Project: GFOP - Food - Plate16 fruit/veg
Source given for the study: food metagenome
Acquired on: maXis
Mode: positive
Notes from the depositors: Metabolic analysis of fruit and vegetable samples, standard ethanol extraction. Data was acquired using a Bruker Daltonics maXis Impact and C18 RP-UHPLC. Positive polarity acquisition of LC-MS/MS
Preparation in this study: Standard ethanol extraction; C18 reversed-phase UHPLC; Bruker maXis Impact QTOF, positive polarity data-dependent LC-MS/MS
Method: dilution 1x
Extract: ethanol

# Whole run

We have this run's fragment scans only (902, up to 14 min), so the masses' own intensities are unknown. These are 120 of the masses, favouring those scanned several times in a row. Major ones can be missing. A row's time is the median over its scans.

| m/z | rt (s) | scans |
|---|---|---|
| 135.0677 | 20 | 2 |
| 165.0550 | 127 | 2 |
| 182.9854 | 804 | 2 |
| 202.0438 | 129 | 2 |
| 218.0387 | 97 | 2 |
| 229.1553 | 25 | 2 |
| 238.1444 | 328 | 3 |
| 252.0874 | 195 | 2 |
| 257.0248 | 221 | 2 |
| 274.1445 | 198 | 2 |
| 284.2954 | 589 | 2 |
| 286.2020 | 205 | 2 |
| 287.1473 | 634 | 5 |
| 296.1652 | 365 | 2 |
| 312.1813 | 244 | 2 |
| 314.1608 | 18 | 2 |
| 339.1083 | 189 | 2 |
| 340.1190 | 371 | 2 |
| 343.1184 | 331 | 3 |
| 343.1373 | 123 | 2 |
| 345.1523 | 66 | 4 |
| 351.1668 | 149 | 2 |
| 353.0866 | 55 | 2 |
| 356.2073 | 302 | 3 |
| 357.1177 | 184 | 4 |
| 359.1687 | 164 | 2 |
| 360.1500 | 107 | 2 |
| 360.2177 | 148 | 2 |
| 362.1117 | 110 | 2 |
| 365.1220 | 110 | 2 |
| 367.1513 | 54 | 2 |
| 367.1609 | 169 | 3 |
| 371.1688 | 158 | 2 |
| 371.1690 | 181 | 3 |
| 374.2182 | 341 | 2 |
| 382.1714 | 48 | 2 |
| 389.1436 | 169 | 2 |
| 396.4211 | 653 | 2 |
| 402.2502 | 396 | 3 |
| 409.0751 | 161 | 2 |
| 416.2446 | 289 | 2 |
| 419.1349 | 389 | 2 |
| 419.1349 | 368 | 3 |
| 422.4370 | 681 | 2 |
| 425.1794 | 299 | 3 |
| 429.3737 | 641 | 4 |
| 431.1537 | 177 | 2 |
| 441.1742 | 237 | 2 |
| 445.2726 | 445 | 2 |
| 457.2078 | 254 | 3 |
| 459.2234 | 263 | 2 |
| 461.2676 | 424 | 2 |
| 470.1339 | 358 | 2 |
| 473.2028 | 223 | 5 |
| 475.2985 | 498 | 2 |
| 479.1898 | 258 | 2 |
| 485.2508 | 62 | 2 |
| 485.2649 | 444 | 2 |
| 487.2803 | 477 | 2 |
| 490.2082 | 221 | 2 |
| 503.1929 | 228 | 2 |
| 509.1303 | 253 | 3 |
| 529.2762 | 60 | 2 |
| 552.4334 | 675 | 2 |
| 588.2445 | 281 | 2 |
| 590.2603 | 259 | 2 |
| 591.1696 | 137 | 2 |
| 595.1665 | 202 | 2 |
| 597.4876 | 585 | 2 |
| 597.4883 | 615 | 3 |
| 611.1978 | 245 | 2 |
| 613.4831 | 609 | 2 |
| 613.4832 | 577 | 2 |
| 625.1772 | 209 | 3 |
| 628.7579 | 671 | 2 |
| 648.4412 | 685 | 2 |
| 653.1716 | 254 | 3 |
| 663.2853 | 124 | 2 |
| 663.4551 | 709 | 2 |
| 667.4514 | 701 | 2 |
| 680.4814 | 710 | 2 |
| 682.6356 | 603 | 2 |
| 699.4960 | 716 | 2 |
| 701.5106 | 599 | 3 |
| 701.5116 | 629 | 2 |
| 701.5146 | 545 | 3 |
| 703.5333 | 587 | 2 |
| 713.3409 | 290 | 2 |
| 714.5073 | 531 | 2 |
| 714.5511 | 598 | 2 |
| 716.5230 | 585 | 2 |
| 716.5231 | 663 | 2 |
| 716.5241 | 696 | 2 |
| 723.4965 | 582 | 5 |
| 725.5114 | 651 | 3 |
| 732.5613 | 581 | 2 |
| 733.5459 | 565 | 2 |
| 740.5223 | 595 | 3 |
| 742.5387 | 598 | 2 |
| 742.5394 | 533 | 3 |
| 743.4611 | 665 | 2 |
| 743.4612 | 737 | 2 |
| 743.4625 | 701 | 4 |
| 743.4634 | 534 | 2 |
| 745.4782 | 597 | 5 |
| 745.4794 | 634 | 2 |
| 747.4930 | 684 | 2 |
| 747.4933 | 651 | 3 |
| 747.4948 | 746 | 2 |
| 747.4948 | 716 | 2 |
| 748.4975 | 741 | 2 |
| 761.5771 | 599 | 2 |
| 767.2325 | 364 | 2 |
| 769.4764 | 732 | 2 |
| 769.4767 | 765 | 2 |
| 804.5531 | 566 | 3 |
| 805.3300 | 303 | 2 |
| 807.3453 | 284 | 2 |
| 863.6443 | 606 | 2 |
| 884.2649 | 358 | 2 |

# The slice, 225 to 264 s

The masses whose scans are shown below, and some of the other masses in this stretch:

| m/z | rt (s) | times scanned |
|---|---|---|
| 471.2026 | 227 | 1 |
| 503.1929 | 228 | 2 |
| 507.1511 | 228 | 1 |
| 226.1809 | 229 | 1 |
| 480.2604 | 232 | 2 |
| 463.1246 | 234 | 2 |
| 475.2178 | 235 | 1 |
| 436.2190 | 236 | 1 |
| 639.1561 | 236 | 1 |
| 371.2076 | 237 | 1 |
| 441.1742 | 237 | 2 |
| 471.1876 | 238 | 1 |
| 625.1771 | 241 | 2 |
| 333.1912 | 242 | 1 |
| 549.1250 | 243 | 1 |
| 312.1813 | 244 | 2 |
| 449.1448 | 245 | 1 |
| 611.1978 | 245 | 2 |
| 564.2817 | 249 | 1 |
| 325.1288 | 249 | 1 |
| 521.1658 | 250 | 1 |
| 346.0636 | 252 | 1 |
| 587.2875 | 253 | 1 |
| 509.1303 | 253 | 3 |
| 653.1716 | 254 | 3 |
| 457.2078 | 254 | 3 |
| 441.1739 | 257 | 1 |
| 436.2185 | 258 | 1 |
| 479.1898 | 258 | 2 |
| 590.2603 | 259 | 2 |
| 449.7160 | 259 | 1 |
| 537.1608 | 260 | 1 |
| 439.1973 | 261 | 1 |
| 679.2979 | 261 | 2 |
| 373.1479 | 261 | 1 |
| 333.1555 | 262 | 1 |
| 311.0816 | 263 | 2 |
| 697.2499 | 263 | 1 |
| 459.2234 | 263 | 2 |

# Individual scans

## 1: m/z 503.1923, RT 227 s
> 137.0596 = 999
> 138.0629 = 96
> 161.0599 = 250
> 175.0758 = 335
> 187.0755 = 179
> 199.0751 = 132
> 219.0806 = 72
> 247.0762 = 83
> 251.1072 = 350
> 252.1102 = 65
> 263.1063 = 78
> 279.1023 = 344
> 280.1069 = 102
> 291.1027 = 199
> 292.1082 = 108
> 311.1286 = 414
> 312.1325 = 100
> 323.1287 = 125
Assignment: Dehydrodiconiferyl alcohol 4-O-beta-D-glucopyranoside, C26H32O11, [M+H-H2O]+, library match (level 2). SMILES COc1cc(C2Oc3c(OC)cc(C=CCO)cc3C2CO)ccc1OC1OC(CO)C(O)C(O)C1O Stereochemistry is not determined.
Annotated peaks: 137.0596 = C8H9O2+; 161.0599 = C10H9O2+; 175.0758 = C11H11O2+; 187.0755 = C12H11O2+; 199.0751 = C13H11O2+; 219.0806 = C16H11O+; 247.0762 = C17H11O2+; 251.1072 = C17H15O2+; 263.1063 = C18H15O2+; 279.1023 = C18H15O3+; 291.1027 = C19H15O3+; 292.1082 = C19H16O3+•; 311.1286 = C19H19O4+; 323.1287 = C20H19O4+

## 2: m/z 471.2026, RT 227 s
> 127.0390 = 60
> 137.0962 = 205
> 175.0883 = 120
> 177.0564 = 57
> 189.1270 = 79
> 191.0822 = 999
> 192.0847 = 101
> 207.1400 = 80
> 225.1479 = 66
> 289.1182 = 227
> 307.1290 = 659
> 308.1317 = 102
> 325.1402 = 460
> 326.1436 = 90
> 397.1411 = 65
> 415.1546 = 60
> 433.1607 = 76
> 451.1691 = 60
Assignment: Ion formula probably C26H31O8+. This scan alone may not settle the call. Some main peaks are unassigned, so the spectrum may be mixed.

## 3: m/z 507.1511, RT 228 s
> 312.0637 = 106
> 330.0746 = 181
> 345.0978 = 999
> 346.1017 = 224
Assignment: Tentatively COc1cc(-c2cc(=O)c3c(O)c(OC)c(OC)cc3o2)ccc1OC1OC(CO)C(O)C(O)C1O or a related isomer (C24H26O12, [M+H]+).
Annotated peaks: 312.0637 = C17H12O6+•; 330.0746 = C17H14O7+•; 345.0978 = C18H17O7+

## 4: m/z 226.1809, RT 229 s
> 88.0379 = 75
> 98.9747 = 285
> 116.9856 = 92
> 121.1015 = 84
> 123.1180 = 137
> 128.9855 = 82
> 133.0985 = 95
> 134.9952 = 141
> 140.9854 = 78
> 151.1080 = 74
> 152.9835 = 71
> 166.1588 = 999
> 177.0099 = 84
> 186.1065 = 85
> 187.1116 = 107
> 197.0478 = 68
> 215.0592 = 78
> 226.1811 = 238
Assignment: The ion is C13H24NO2+.
Annotated peaks: 121.1015 = C9H13+; 166.1588 = C11H20N+ (C2H4O2 lost); 226.1811 = C13H24NO2+ (precursor)

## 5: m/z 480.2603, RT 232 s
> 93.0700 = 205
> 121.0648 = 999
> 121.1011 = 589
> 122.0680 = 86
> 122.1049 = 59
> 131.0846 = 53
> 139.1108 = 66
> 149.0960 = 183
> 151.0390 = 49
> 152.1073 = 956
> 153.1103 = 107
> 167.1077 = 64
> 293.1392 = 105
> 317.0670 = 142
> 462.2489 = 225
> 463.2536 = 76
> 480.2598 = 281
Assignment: Likely formula C25H37NO8 ([M+H]+, ion C25H38NO8+).
Annotated peaks: 93.0700 = C7H9+; 121.0648 = C8H9O+; 121.1011 = C9H13+; 131.0846 = C10H11+; 139.1108 = C9H15O+; 149.0960 = C10H13O+; 151.0390 = C8H7O3+; 152.1073 = C9H14NO+; 293.1392 = C16H21O5+; 462.2489 = C25H36NO7+ (H2O lost); 480.2598 = C25H38NO8+ (precursor)

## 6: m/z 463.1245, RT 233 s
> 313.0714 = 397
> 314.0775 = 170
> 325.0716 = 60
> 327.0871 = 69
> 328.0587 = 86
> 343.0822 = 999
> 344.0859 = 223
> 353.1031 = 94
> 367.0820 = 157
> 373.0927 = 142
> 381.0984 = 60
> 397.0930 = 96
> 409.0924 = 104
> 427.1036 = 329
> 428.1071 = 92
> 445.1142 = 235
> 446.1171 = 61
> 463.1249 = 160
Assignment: C22H22O11, [M+H]+: Scoparin or an isomer (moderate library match). COc1cc(-c2cc(=O)c3c(O)cc(O)c(C4OC(CO)C(O)C(O)C4O)c3o2)ccc1O Could also be Isoscoparin (COc1cc(-c2cc(=O)c3c(O)c(C4OC(CO)C(O)C(O)C4O)c(O)cc3o2)ccc1O).
Annotated peaks: 313.0714 = C17H13O6+; 325.0716 = C18H13O6+; 343.0822 = C18H15O7+; 353.1031 = C20H17O6+; 367.0820 = C20H15O7+; 373.0927 = C19H17O8+ (C3H6O3 lost); 397.0930 = C21H17O8+; 409.0924 = C22H17O8+ (3 H2O lost); 427.1036 = C22H19O9+ (2 H2O lost); 445.1142 = C22H21O10+ (H2O lost); 463.1249 = C22H23O11+ (precursor)

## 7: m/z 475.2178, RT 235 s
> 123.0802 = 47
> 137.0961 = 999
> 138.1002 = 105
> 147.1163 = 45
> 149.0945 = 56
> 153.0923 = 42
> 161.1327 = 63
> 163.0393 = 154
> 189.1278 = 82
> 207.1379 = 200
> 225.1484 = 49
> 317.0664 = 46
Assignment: Likely formula C22H34O11 ([M+H]+, ion C22H35O11+).
Annotated peaks: 123.0802 = C8H11O+; 137.0961 = C9H13O+; 147.1163 = C11H15+; 161.1327 = C12H17+; 163.0393 = C9H7O3+; 189.1278 = C13H17O+; 207.1379 = C13H19O2+; 225.1484 = C13H21O3+

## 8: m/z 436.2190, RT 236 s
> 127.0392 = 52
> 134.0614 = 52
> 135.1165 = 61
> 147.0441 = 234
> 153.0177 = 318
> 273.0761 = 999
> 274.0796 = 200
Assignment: The ion is C19H34NO10+. Another ion of the same compound would help confirm this. Some main peaks are unassigned, so the spectrum may be mixed.

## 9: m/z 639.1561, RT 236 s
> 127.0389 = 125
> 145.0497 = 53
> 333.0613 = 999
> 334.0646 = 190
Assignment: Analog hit: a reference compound | CC(O)(CC(=O)O)CC(=O)OCC1OC(Oc2c(-c3ccc(O)cc3)oc3cc(O)cc(O)c3c2=O)C(O)C(O)C1O | [M+H]+ | delta +46.0055 | +CH2O2. Formula C28H30O17, [M+H]+.
Annotated peaks: 127.0389 = C6H7O3+; 145.0497 = C6H9O4+; 333.0613 = C16H13O8+

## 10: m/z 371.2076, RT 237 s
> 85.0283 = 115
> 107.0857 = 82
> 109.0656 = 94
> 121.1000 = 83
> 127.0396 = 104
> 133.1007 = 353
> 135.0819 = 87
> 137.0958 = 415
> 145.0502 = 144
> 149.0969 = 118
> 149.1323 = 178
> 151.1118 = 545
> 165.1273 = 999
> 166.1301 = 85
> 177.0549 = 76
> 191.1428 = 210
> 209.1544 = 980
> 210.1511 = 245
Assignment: Likely formula C19H30O7 ([M+H]+, ion C19H31O7+).
Annotated peaks: 85.0283 = C4H5O2+; 107.0857 = C8H11+; 109.0656 = C7H9O+; 127.0396 = C6H7O3+; 133.1007 = C10H13+; 137.0958 = C9H13O+; 145.0502 = C6H9O4+; 149.0969 = C10H13O+; 149.1323 = C11H17+; 151.1118 = C10H15O+; 165.1273 = C11H17O+; 177.0549 = C10H9O3+; 191.1428 = C13H19O+; 209.1544 = C13H21O2+

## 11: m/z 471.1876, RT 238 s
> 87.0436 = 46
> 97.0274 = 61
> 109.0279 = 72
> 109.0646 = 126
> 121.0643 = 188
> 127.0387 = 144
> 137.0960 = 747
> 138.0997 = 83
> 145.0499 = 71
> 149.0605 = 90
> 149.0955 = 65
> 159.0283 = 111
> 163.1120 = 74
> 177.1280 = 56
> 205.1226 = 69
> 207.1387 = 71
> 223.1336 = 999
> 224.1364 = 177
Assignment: Ion formula probably C22H31O11+.
Annotated peaks: 87.0436 = C4H7O2+; 97.0274 = C5H5O2+; 109.0279 = C6H5O2+; 109.0646 = C7H9O+; 121.0643 = C8H9O+; 127.0387 = C6H7O3+; 137.0960 = C9H13O+; 145.0499 = C6H9O4+; 149.0605 = C9H9O2+; 149.0955 = C10H13O+; 159.0283 = C6H7O5+; 163.1120 = C11H15O+; 177.1280 = C12H17O+; 205.1226 = C13H17O2+; 207.1387 = C13H19O2+; 223.1336 = C13H19O3+

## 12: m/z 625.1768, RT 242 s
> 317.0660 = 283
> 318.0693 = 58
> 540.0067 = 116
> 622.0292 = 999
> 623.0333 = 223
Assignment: The ion is C28H33O16+. Some main peaks are unassigned, so the spectrum may be mixed.

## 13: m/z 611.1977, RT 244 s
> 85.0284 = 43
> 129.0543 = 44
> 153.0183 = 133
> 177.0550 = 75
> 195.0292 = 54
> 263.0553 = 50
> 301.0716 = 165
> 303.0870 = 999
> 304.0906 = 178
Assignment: Tentatively Hesperidin, COc1ccc(C2CC(=O)c3c(O)cc(OC4OC(COC5OC(C)C(O)C(O)C5O)C(O)C(O)C4O)cc3O2)cc1O or a related isomer (C28H34O15, [M+H]+).
Annotated peaks: 85.0284 = C4H5O2+; 129.0543 = C6H9O3+; 153.0183 = C7H5O4+; 177.0550 = C10H9O3+; 195.0292 = C9H7O5+; 263.0553 = C13H11O6+; 301.0716 = C16H13O6+; 303.0870 = C16H15O6+

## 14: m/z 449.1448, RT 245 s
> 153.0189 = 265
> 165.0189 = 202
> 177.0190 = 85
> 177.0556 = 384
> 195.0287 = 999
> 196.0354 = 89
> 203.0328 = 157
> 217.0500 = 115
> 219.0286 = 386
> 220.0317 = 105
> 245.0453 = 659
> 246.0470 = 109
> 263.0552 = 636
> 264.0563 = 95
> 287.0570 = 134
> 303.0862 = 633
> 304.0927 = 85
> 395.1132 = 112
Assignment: Likely formula C22H24O10 ([M+H]+, ion C22H25O10+).
Annotated peaks: 153.0189 = C7H5O4+; 165.0189 = C8H5O4+; 177.0190 = C9H5O4+; 195.0287 = C9H7O5+; 203.0328 = C11H7O4+; 217.0500 = C12H9O4+; 219.0286 = C11H7O5+; 245.0453 = C13H9O5+; 263.0552 = C13H11O6+; 303.0862 = C16H15O6+; 395.1132 = C22H19O7+ (3 H2O lost)

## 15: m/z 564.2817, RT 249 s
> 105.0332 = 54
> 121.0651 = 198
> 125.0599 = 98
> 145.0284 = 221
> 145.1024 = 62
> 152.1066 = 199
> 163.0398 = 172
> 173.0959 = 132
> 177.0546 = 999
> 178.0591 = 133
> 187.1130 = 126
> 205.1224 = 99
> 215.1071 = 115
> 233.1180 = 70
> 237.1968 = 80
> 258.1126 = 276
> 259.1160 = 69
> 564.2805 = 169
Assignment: Ion formula probably C29H42NO10+.
Annotated peaks: 105.0332 = C7H5O+; 121.0651 = C8H9O+; 125.0599 = C7H9O2+; 145.0284 = C9H5O2+; 152.1066 = C9H14NO+; 163.0398 = C9H7O3+; 173.0959 = C12H13O+; 177.0546 = C10H9O3+; 205.1224 = C13H17O2+; 215.1071 = C14H15O2+; 233.1180 = C14H17O3+; 258.1126 = C15H16NO3+; 564.2805 = C29H42NO10+ (precursor)

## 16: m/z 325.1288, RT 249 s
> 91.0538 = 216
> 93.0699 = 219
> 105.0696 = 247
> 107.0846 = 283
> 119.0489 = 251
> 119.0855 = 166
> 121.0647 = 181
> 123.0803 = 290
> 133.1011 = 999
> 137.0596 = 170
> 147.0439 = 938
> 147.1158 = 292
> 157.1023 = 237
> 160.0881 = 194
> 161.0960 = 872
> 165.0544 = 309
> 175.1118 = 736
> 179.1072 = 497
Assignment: Likely formula C16H20O7 ([M+H]+, ion C16H21O7+).
Annotated peaks: 91.0538 = C7H7+; 93.0699 = C7H9+; 105.0696 = C8H9+; 107.0846 = C8H11+; 119.0489 = C8H7O+; 119.0855 = C9H11+; 121.0647 = C8H9O+; 123.0803 = C8H11O+; 133.1011 = C10H13+; 137.0596 = C8H9O2+; 147.0439 = C9H7O2+; 147.1158 = C11H15+; 160.0881 = C11H12O+•; 161.0960 = C11H13O+; 165.0544 = C9H9O3+; 175.1118 = C12H15O+; 179.1072 = C11H15O2+

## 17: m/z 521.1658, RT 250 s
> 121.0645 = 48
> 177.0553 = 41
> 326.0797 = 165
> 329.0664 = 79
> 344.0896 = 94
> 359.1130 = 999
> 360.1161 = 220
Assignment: Likely formula C25H28O12 ([M+H]+, ion C25H29O12+).
Annotated peaks: 121.0645 = C8H9O+; 177.0553 = C10H9O3+; 326.0797 = C18H14O6+•; 329.0664 = C17H13O7+; 359.1130 = C19H19O7+

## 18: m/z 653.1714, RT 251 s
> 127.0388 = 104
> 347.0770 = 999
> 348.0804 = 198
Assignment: The ion is C29H33O17+.
Annotated peaks: 127.0388 = C6H7O3+; 347.0770 = C17H15O8+

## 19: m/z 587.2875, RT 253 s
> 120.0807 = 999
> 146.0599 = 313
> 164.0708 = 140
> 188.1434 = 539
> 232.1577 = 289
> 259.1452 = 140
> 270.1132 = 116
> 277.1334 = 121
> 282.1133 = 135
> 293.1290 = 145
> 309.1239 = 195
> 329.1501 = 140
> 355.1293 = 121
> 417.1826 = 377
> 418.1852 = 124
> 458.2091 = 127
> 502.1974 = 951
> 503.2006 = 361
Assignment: Likely formula C33H38N4O6 ([M+H]+, ion C33H39N4O6+).
Annotated peaks: 120.0807 = C8H10N+; 146.0599 = C9H8NO+; 164.0708 = C9H10NO2+; 188.1434 = C13H18N+; 232.1577 = C14H20N2O+•; 270.1132 = C16H16NO3+; 277.1334 = C18H17N2O+; 282.1133 = C17H16NO3+; 293.1290 = C18H17N2O2+; 309.1239 = C18H17N2O3+; 329.1501 = C18H21N2O4+; 355.1293 = C19H19N2O5+; 502.1974 = C28H28N3O6+ (C5H11N lost)

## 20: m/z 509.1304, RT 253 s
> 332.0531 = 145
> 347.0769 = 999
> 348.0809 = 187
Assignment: Likely formula C23H24O13 ([M+H]+, ion C23H25O13+). Likely class: Flavonoids.
Annotated peaks: 332.0531 = C16H12O8+•; 347.0769 = C17H15O8+

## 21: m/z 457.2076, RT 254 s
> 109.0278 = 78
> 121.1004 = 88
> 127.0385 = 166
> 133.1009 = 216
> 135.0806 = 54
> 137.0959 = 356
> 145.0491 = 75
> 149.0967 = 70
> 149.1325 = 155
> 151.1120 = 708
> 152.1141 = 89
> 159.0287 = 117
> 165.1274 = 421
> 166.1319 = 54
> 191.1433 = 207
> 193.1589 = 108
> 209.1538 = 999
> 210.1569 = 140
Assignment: The ion is C22H33O10+.
Annotated peaks: 109.0278 = C6H5O2+; 121.1004 = C9H13+; 127.0385 = C6H7O3+; 133.1009 = C10H13+; 135.0806 = C9H11O+; 137.0959 = C9H13O+; 145.0491 = C6H9O4+; 149.0967 = C10H13O+; 149.1325 = C11H17+; 151.1120 = C10H15O+; 159.0287 = C6H7O5+; 165.1274 = C11H17O+; 191.1433 = C13H19O+; 193.1589 = C13H21O+; 209.1538 = C13H21O2+

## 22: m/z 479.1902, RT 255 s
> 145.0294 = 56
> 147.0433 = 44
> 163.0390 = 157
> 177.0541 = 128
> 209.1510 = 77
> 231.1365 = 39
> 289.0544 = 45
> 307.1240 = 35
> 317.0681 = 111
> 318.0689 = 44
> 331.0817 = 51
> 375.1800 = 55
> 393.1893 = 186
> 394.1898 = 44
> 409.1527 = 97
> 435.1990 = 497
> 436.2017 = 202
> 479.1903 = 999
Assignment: Ion formula probably C22H32NaO10+.
Annotated peaks: 147.0433 = C9H7O2+; 163.0390 = C9H7O3+; 177.0541 = C10H9O3+; 209.1510 = C11H22NaO2+; 289.0544 = C11H13O9+; 375.1800 = C21H27O6+; 393.1893 = C19H30NaO7+ (C3H2O3 lost); 435.1990 = C21H32NaO8+ (CO2 lost); 479.1903 = C22H32NaO10+ (precursor)

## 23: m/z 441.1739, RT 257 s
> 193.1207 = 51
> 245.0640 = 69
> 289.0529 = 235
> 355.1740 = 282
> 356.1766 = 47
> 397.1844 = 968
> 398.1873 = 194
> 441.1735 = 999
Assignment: Likely formula C19H30O10 ([M+Na]+, ion C19H30NaO10+).
Annotated peaks: 193.1207 = C10H18NaO2+; 245.0640 = C8H14NaO7+; 289.0529 = C9H14NaO9+; 397.1844 = C18H30NaO8+ (CO2 lost); 441.1735 = C19H30NaO10+ (precursor)

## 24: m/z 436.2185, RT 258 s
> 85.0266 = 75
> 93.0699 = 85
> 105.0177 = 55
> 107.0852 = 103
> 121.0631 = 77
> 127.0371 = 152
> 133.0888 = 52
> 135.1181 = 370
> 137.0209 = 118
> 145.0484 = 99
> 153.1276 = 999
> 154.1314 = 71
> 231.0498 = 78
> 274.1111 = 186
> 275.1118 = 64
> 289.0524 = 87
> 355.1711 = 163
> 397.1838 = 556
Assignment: Elutes with scan 23, and the two masses fit one molecule, C19H30O10, as [M+Na]+ there and [M+NH4]+ here. The ion is then C19H34NO10+.

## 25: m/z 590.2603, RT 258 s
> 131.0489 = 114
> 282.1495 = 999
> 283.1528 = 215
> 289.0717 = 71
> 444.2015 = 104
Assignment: Ion formula probably C30H40NO11+.
Annotated peaks: 131.0489 = C9H7O+; 282.1495 = C18H20NO2+; 289.0717 = C15H13O6+; 444.2015 = C24H30NO7+

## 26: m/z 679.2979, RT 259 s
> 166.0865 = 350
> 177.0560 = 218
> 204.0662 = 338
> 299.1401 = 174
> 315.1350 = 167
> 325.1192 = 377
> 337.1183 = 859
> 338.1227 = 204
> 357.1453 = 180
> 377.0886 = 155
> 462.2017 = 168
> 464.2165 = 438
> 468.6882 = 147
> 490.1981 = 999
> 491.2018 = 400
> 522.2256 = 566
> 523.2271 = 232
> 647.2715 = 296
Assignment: [M+H]+ of C35H42N4O10; best candidate, uncertain: Hv-NCC-1, COC(=O)C1C(=O)c2c([nH]c(Cc3[nH]c(C=O)c(C)c3CCO)c2C)C1c1[nH]c(CC2NC(=O)C(C(O)CO)=C2C)c(C)c1CCC(=O)O. Likely class: Tetrapyrroles and derivatives.
Annotated peaks: 166.0865 = C9H12NO2+; 204.0662 = C11H10NO3+; 299.1401 = C17H19N2O3+; 315.1350 = C17H19N2O4+; 325.1192 = C18H17N2O4+; 337.1183 = C19H17N2O4+; 357.1453 = C19H21N2O5+; 377.0886 = C19H13N4O5+; 462.2017 = C26H28N3O5+; 464.2165 = C26H30N3O5+; 490.1981 = C27H28N3O6+; 522.2256 = C33H32NO5+; 647.2715 = C34H39N4O9+ (CH4O lost)
Chance of each structure for C35H42N4O10 [M+H]+: Hv-NCC-1, COC(=O)C1C(=O)c2c([nH]c(Cc3[nH]c(C=O)c(C)c3CCO)c2C)C1c1[nH]c(CC2NC(=O)C(C(O)CO)=C2C)c(C)c1CCC(=O)O, p=67%; something else, p=33%

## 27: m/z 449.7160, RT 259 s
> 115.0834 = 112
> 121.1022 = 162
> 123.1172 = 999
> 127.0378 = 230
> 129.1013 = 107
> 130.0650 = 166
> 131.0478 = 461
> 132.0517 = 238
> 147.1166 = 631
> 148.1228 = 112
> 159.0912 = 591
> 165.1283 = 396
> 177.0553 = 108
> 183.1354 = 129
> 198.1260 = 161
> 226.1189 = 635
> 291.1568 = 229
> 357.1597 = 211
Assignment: By mass alone: 159.0912 C10H11N2+, 147.1166 C11H15+, 130.0650 C9H8N+, 123.1172 C9H15+. Commonly read as 159.0912 (tryptophan immonium), 130.0650 (indole methylene), though other structures fit. No formula scored well. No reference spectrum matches.

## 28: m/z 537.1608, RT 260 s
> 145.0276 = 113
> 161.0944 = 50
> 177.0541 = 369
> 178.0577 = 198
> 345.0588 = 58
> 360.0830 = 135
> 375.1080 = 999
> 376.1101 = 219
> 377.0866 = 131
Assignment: Likely formula C25H28O13 ([M+H]+, ion C25H29O13+).
Annotated peaks: 145.0276 = C9H5O2+; 177.0541 = C10H9O3+; 345.0588 = C17H13O8+; 360.0830 = C18H16O8+•; 375.1080 = C19H19O8+; 377.0866 = C18H17O9+
Chance of each structure for C25H28O13 [M+H]+: Caviunin 7-O-glucoside, COc1cc(OC)c(-c2coc3cc(OC4OC(CO)C(O)C(O)C4O)c(OC)c(O)c3c2=O)cc1OC, p=6%; COc1ccc(OC)c(-c2oc3cc(OC)c(OC)c(O)c3c(=O)c2OC2OC(CO)C(O)C(O)C2O)c1, p=4%; something else, p=90%

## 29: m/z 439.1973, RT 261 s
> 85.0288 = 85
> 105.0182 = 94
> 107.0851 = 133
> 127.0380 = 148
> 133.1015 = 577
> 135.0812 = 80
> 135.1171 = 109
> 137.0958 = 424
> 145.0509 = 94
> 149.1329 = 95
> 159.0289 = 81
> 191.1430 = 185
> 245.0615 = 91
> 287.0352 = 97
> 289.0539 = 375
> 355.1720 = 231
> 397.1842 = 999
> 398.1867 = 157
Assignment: The ion is C22H31O9+. Another ion of the same compound would help confirm this.
Annotated peaks: 85.0288 = C4H5O2+; 105.0182 = C3H5O4+; 107.0851 = C8H11+; 127.0380 = C6H7O3+; 133.1015 = C10H13+; 135.0812 = C9H11O+; 135.1171 = C10H15+; 137.0958 = C9H13O+; 149.1329 = C11H17+; 159.0289 = C6H7O5+; 191.1430 = C13H19O+; 397.1842 = C20H29O8+ (C2H2O lost)

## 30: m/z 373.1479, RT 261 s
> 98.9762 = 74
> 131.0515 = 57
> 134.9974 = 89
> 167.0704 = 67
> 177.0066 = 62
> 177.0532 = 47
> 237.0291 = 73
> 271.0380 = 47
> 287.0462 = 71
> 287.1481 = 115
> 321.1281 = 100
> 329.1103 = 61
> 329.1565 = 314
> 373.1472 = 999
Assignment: Likely formula C15H26O9 ([M+Na]+, ion C15H26NaO9+).

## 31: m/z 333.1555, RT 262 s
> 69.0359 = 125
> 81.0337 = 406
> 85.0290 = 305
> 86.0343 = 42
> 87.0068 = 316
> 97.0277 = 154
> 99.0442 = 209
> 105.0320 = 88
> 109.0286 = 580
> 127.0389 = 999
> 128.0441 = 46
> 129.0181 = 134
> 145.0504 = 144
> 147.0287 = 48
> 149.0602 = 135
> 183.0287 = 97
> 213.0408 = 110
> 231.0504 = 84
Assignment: The ion is C15H25O8+.
Annotated peaks: 81.0337 = C5H5O+; 85.0290 = C4H5O2+; 87.0068 = C3H3O3+; 97.0277 = C5H5O2+; 99.0442 = C5H7O2+; 109.0286 = C6H5O2+; 127.0389 = C6H7O3+; 129.0181 = C5H5O4+; 145.0504 = C6H9O4+; 147.0287 = C5H7O5+; 149.0602 = C9H9O2+; 183.0287 = C8H7O5+; 231.0504 = C9H11O7+

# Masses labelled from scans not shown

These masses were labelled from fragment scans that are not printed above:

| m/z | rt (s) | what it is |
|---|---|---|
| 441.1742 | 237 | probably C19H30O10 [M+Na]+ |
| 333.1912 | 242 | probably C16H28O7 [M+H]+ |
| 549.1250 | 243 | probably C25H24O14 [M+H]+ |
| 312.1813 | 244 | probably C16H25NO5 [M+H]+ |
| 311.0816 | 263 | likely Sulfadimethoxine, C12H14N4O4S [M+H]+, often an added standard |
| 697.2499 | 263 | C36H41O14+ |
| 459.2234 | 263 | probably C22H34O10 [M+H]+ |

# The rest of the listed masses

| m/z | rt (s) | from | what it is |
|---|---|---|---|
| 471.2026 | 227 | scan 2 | tentatively C26H31O8+ (the spectrum may be mixed) |
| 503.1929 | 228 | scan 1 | putatively Dehydrodiconiferyl alcohol 4-O-beta-D-glucopyranoside or an isomer, C26H32O11 [M+H-H2O]+ |
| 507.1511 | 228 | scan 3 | tentatively COc1cc(-c2cc(=O)c3c(O)c(OC)c(OC)cc3o2)ccc1OC1OC(CO)C(O)C(O)C1O or an isomer, C24H26O12 [M+H]+ |
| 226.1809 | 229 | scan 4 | C13H24NO2+ |
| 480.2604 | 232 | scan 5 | probably C25H37NO8 [M+H]+ |
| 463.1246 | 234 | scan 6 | tentatively Scoparin or an isomer, C22H22O11 [M+H]+ |
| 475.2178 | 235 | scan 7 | probably C22H34O11 [M+H]+ |
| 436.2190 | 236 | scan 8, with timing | probably [M+NH4]+ of the molecule that gives 441.1742 (C19H30O10) |
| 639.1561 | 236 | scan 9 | probably C28H30O17 [M+H]+ |
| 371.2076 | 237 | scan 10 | probably C19H30O7 [M+H]+ |
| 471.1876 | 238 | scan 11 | tentatively C22H31O11+ |
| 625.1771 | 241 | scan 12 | probably C28H33O16+ (the spectrum may be mixed) |
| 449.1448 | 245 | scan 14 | probably C22H24O10 [M+H]+ |
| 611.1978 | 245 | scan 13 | tentatively Hesperidin or an isomer, C28H34O15 [M+H]+ |
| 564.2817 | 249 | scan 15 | tentatively C29H42NO10+ |
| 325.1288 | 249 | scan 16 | probably C16H20O7 [M+H]+ |
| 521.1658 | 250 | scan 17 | probably C25H28O12 [M+H]+ |
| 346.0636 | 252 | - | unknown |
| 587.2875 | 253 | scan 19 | probably C33H38N4O6 [M+H]+ |
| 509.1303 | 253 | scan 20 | probably C23H24O13 [M+H]+ |
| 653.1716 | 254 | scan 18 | C29H33O17+ |
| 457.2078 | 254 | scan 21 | C22H33O10+ |
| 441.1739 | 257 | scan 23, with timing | probably [M+Na]+ of the molecule that gives 436.2185 (C19H30O10) |
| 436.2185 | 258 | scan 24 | probably C19H30O10 [M+NH4]+ |
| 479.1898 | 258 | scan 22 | tentatively C22H32NaO10+ |
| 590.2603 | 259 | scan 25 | tentatively C30H40NO11+ |
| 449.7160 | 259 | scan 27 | unknown |
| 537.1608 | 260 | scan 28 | probably C25H28O13 [M+H]+ |
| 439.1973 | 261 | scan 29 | probably C22H31O9+ |
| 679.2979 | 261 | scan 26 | tentatively Hv-NCC-1, C35H42N4O10 [M+H]+ |
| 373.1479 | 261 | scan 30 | probably C15H26O9 [M+Na]+ |
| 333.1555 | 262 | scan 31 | C15H25O8+ |

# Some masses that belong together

- At 237 s, 2 masses probably come from one molecule, C19H30O10: 441.1742 [M+Na]+ and 436.2190 [M+NH4]+.
- At 258 s, 2 masses probably come from one molecule, C19H30O10: 436.2185 [M+NH4]+ and 441.1739 [M+Na]+.